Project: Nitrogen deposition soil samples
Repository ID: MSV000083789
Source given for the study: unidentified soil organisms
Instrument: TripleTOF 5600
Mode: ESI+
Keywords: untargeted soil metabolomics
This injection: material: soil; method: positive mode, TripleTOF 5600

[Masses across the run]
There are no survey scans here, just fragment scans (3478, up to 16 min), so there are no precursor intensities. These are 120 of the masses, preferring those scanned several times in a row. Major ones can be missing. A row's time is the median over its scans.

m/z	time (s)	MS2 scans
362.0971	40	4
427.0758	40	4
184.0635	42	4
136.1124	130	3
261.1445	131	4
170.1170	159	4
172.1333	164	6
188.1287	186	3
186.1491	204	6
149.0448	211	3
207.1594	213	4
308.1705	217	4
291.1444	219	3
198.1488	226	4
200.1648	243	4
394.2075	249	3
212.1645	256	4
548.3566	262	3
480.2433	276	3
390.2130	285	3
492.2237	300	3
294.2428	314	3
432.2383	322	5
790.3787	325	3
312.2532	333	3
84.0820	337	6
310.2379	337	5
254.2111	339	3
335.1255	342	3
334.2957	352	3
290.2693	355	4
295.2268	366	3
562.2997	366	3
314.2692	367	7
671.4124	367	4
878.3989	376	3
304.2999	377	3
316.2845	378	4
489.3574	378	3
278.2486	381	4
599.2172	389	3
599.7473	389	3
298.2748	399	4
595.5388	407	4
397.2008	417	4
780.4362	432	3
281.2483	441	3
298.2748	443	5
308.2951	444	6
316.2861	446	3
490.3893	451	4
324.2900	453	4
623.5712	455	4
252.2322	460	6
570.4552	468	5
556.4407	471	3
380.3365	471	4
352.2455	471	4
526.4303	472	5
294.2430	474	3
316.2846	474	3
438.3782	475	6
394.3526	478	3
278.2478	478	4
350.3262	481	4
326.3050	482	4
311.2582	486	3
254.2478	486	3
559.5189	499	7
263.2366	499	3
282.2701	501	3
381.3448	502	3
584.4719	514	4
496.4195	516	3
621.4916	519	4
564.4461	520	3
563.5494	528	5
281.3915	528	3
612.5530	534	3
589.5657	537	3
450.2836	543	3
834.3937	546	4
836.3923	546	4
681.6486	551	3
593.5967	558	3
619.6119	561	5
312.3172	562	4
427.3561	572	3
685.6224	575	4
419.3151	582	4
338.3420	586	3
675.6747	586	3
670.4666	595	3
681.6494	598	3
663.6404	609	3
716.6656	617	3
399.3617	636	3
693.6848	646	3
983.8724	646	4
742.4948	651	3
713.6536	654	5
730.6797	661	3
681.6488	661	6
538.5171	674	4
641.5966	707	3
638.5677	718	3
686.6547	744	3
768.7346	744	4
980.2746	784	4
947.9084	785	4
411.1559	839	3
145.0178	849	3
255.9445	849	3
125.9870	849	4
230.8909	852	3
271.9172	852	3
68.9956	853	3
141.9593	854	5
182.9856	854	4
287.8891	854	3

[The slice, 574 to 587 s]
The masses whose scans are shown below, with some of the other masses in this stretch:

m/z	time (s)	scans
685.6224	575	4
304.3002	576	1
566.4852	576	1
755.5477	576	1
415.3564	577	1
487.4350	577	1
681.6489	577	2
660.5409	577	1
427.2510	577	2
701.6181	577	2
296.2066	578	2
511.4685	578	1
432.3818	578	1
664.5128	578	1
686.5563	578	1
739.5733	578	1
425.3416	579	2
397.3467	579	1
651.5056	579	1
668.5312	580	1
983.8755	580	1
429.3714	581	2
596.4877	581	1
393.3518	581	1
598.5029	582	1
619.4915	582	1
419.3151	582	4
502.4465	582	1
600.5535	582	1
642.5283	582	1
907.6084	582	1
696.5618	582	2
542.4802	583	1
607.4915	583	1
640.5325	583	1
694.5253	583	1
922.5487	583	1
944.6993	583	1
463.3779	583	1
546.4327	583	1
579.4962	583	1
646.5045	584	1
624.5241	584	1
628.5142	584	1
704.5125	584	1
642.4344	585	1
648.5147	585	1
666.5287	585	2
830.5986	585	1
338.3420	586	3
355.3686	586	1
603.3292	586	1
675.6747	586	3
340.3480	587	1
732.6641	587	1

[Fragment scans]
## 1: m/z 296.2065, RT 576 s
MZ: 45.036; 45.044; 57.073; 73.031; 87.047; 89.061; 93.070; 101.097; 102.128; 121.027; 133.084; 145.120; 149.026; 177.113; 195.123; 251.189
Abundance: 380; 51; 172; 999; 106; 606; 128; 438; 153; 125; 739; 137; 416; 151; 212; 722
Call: By mass alone: 102.128 C6H16N+, 101.097 C6H13O+, 89.061 C4H9O2+. Possible markers: 89.061 (polyethylene glycol unit).

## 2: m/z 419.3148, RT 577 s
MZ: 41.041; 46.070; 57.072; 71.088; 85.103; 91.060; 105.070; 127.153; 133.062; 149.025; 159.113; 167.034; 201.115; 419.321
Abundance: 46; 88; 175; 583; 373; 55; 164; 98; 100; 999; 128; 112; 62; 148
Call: C26H43O4+; most likely C26H42O4 as [M+H]+. No structure assigned. A better scan would help confirm this.
Annotated peaks: 419.321: C26H43O4+ (precursor); 167.034: C8H7O4+; 149.025: C8H5O3+; 105.070: C8H9+; 85.103: C6H13+

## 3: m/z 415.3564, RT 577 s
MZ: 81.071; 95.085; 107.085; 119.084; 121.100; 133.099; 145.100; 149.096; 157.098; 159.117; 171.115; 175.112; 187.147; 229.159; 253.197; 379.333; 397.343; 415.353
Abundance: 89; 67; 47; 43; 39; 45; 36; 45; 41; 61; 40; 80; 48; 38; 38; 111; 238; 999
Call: Formula candidates: C28H47O2+, score 0.76; C23H47N2O4+, score 0.20. Under C28H47O2+: fragments: 397.343 C28H45O+, 379.333 C28H43+, 229.159 C16H21O+, 187.147 C14H19+, 175.112 C12H15O+, 159.117 C12H15+, 149.096 C10H13O+, 145.100 C11H13+, 121.100 C9H13+, 119.084 C9H11+, 107.085 C8H11+, 95.085 C7H11+, 81.071 C6H9+. Neutral losses: 2 H2O to 379.333.

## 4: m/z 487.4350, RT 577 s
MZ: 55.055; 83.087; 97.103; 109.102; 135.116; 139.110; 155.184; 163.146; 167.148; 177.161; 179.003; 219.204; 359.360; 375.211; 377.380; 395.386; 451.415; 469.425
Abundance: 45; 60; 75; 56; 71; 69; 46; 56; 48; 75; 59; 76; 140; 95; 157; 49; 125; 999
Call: Probably MG 26:0;O, C29H58O5, as [M+H]+.
Annotated peaks: 469.425: C29H57O4+ (loss of H2O); 451.415: C29H55O3+ (loss of 2 H2O); 395.386: C26H51O2+ (loss of C3H8O3); 377.380: C26H49O+; 139.110: C9H15O+; 135.116: C10H15+; 109.102: C8H13+; 83.087: C6H11+; 55.055: C4H7+

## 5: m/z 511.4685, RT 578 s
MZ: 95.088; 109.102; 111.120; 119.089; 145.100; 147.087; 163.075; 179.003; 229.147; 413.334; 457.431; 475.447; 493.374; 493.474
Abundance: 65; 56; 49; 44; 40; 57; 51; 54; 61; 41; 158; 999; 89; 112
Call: Tentative composition C32H63O4+. Another ion of the same compound would help confirm this.
Annotated peaks: 475.447: C32H59O2+ (loss of 2 H2O); 145.100: C11H13+; 109.102: C8H13+

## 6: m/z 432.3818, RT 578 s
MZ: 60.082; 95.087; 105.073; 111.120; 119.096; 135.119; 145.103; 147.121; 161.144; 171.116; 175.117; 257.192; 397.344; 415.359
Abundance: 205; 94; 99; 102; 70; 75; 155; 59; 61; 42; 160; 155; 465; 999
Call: Tentative composition C28H50NO2+.
Annotated peaks: 415.359: C28H47O2+ (loss of NH3); 397.344: C28H45O+ (loss of H2O + NH3); 171.116: C13H15+; 145.103: C11H13+; 60.082: C3H10N+

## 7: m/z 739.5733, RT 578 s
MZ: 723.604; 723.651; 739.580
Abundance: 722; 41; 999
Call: Tentative composition C44H80KN2O4+. Another ion of the same compound would help confirm this.

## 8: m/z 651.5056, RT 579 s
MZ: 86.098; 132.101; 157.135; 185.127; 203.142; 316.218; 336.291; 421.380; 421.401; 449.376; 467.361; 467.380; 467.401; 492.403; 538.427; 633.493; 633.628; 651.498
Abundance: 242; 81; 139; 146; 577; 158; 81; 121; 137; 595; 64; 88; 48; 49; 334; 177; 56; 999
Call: Neutral losses: H2O to 633.493. By mass alone: 157.135 C8H17N2O+, 86.098 C5H12N+. Possible markers: 86.098 (leucine or isoleucine immonium).

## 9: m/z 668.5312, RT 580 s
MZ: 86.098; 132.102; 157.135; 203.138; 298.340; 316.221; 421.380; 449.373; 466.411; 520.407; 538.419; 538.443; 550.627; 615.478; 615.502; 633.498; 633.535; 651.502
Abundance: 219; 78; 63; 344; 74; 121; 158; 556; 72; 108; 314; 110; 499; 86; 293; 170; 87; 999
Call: C36H70N5O6+; most likely C36H66N4O6 as [M+NH4]+. No structure assigned. Likely class: Peptidomimetics.
Annotated peaks: 651.502: C36H67N4O6+ (loss of NH3); 633.498: C36H65N4O5+ (loss of H2O + NH3); 615.502: C33H67N4O6+ (loss of C3H3N); 538.419: C30H56N3O5+; 466.411: C26H52N5O2+; 421.380: C26H49N2O2+; 316.221: C15H30N3O4+; 203.138: C9H19N2O3+; 157.135: C8H17N2O+; 132.102: C6H14NO2+; 86.098: C5H12N+

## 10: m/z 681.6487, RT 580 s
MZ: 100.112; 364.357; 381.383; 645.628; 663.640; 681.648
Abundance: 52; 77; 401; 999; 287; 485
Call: C42H85N2O4+; most likely C42H84N2O4 as [M+H]+. No structure assigned.
Annotated peaks: 681.648: C42H85N2O4+ (precursor); 663.640: C42H83N2O3+ (loss of H2O); 645.628: C42H81N2O2+ (loss of 2 H2O); 381.383: C24H49N2O+; 364.357: C24H46NO+; 100.112: C6H14N+
Chance of each structure for C42H84N2O4 [M+H]+: CCCCCCC(O)CCCCCCCCCCC(=O)NCCCCCCNC(=O)CCCCCCCCCCC(O)CCCCCC (46%); CCCCCCCCC(O)CCCCCCCCC(=O)NCCCCCCNC(=O)CCCCCCCCC(O)CCCCCCCC (5%); none of these (49%)

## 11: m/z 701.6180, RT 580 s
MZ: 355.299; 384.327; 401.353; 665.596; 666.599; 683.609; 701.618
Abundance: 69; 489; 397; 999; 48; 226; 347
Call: Tentatively CCCCCCC(O)CCCCCCCCCCC(=O)NCc1cccc(CNC(=O)CCCCCCCCCCC(O)CCCCCC)c1 or a related isomer (C44H80N2O4, [M+H]+).
Annotated peaks: 701.618: C44H81N2O4+ (precursor); 683.609: C44H79N2O3+ (loss of H2O); 665.596: C44H77N2O2+ (loss of 2 H2O); 401.353: C26H45N2O+; 384.327: C26H42NO+

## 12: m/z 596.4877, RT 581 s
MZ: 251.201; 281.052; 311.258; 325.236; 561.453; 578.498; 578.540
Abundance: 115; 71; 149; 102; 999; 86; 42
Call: Tentative composition C35H66NO6+.
Annotated peaks: 561.453: C35H61O5+ (loss of H2O + NH3); 325.236: C19H33O4+; 311.258: C19H35O3+; 251.201: C16H27O2+

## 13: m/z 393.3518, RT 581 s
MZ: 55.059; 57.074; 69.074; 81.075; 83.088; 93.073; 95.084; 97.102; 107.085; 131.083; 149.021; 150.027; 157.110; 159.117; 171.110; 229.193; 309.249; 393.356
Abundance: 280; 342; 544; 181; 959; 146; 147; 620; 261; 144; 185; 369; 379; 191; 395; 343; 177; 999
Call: Tentative composition C29H45+. A better scan would help confirm this. Some main peaks are unassigned, so the spectrum may be mixed.

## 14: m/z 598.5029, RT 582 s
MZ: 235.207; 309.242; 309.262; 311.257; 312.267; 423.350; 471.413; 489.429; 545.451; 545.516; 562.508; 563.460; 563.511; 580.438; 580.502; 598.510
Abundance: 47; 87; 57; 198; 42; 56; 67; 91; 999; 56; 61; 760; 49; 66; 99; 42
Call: C35H68NO6+; most likely C35H64O6 as [M+NH4]+. No structure assigned.
Annotated peaks: 598.510: C35H68NO6+ (precursor); 545.451: C35H61O4+ (loss of 2 H2O + NH3); 489.429: C32H57O3+; 423.350: C26H47O4+; 312.267: C22H34N+; 311.257: C19H35O3+; 309.242: C19H33O3+; 235.207: C16H27O+

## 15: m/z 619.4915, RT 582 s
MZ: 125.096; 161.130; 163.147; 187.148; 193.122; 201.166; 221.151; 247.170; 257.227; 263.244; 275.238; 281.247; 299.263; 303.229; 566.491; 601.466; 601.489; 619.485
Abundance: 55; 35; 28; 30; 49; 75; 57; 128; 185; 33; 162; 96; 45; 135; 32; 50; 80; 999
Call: Unknown.

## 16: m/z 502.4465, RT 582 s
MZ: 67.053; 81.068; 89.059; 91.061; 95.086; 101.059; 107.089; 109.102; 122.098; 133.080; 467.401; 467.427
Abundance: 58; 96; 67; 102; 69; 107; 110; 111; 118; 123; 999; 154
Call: Tentative composition C29H60NO5+.

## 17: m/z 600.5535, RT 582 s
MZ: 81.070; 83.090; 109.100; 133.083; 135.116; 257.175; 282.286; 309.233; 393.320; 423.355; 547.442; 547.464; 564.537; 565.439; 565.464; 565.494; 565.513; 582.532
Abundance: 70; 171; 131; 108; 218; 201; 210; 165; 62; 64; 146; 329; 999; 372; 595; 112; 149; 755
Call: Neutral losses: H2O + NH3 to 565.513, 2 H2O to 564.537.

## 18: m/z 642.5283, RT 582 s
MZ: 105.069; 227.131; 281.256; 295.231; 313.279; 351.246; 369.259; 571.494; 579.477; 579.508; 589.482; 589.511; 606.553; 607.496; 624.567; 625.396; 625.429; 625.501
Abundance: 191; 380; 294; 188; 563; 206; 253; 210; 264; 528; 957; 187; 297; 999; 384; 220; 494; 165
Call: Tentative composition C37H72NO7+.
Annotated peaks: 625.501: C37H69O7+ (loss of NH3); 607.496: C37H67O6+ (loss of H2O + NH3); 589.482: C37H65O5+ (loss of 2 H2O + NH3); 571.494: C34H67O6+ (loss of C3H5NO); 105.069: C8H9+

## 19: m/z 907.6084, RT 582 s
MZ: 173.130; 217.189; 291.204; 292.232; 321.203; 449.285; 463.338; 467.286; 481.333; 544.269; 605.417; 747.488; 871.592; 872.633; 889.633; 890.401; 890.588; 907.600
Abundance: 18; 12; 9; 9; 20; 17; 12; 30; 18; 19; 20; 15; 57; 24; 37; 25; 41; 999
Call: Neutral losses: NH3 to 890.588, 2 H2O to 871.592.

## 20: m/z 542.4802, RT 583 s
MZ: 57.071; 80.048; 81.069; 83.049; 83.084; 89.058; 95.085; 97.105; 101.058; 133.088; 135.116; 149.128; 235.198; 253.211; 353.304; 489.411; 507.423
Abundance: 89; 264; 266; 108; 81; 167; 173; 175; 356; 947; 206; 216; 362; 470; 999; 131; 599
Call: Composition C32H64NO5+; not identified further. A better scan would help confirm this.
Annotated peaks: 353.304: C22H41O3+; 135.116: C10H15+; 95.085: C7H11+; 83.084: C6H11+; 83.049: C5H7O+; 81.069: C6H9+; 57.071: C4H9+

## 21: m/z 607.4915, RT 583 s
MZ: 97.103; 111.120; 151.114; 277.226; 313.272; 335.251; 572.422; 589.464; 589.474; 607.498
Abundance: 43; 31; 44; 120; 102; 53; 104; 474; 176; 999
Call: Tentative composition C37H67O6+. Another ion of the same compound would help confirm this.

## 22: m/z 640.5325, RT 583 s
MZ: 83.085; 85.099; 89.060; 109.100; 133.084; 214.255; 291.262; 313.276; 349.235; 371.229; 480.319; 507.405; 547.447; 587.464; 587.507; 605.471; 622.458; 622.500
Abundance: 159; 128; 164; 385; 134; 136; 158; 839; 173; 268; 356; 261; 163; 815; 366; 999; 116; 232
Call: By mass alone: 89.060 C4H9O2+, 83.085 C6H11+. Possible markers: 89.060 (polyethylene glycol unit).

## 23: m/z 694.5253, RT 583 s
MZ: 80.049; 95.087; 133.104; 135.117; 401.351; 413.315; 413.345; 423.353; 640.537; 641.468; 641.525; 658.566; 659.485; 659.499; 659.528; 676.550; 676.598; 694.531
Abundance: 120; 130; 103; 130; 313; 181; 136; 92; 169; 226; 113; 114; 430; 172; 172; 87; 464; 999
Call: Neutral losses: H2O + NH3 to 659.485. By mass alone: 135.117 C10H15+, 95.087 C7H11+.

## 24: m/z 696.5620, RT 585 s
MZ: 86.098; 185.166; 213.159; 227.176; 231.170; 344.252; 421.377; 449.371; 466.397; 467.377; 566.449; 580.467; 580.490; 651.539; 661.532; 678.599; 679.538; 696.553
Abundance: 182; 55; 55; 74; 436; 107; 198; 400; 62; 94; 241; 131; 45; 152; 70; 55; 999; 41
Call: C38H74N5O6+; most likely C38H70N4O6 as [M+NH4]+. No structure assigned.
Annotated peaks: 679.538: C38H71N4O6+ (loss of NH3); 661.532: C38H69N4O5+ (loss of H2O + NH3); 651.539: C37H71N4O5+ (loss of CH3NO); 580.467: C33H62N3O5+; 566.449: C32H60N3O5+; 344.252: C17H34N3O4+; 231.170: C11H23N2O3+; 227.176: C12H23N2O2+; 213.159: C11H21N2O2+; 185.166: C10H21N2O+; 86.098: C5H12N+

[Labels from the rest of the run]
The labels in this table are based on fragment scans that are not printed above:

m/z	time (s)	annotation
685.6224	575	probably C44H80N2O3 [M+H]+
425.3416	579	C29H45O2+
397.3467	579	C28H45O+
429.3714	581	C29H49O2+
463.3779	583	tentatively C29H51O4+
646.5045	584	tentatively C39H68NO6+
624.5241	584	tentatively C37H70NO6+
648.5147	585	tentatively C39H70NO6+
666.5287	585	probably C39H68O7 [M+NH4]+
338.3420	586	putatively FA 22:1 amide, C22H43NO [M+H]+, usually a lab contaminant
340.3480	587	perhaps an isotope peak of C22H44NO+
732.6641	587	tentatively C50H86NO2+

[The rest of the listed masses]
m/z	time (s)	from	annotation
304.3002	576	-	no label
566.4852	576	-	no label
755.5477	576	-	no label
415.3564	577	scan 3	no label
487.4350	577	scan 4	likely MG 26:0;O, C29H58O5 [M+H]+
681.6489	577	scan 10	probably C42H84N2O4 [M+H]+
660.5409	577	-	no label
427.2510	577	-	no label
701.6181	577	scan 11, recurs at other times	tentatively CCCCCCC(O)CCCCCCCCCCC(=O)NCc1cccc(CNC(=O)CCCCCCCCCCC(O)CCCCCC)c1 or an isomer, C44H80N2O4 [M+H]+, usually a lab contaminant (perhaps background, or a peak's tail)
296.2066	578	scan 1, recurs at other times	no label (perhaps background, or a peak's tail)
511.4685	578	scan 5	tentatively C32H63O4+
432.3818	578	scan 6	tentatively C28H50NO2+
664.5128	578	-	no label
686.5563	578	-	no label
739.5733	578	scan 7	tentatively C44H80KN2O4+
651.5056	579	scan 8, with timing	probably [M+H]+ of the molecule that gives 668.5312 (C36H66N4O6)
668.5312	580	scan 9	probably C36H66N4O6 [M+NH4]+
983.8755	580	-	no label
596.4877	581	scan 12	tentatively C35H66NO6+
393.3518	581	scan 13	tentatively C29H45+ (the spectrum may be mixed)
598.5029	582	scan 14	probably C35H64O6 [M+NH4]+
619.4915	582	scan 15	no label
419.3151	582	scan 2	probably C26H42O4 [M+H]+
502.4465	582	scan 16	tentatively C29H60NO5+
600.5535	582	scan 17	no label
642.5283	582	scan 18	tentatively C37H72NO7+
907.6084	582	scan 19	no label
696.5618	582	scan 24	probably C38H70N4O6 [M+NH4]+
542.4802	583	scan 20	probably C32H64NO5+
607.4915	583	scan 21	tentatively C37H67O6+
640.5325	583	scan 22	no label
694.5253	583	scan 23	no label
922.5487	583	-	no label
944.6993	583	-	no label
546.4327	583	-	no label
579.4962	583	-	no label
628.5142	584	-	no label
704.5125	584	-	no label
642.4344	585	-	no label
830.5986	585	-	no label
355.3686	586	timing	probably [M+NH4]+ of the molecule that gives 338.3420 (putatively FA 22:1 amide), usually a lab contaminant
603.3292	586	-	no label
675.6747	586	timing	probably [2M+H]+ of the molecule that gives 338.3420 (putatively FA 22:1 amide), usually a lab contaminant

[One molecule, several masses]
- At 580 s, 2 masses probably come from one molecule, C36H66N4O6: 668.5312 [M+NH4]+ and 651.5056 [M+H]+.
- At 586 s, 3 masses probably come from one molecule, putatively FA 22:1 amide (C22H43NO), usually a lab contaminant: 338.3420 [M+H]+, 355.3686 [M+NH4]+ and 675.6747 [2M+H]+.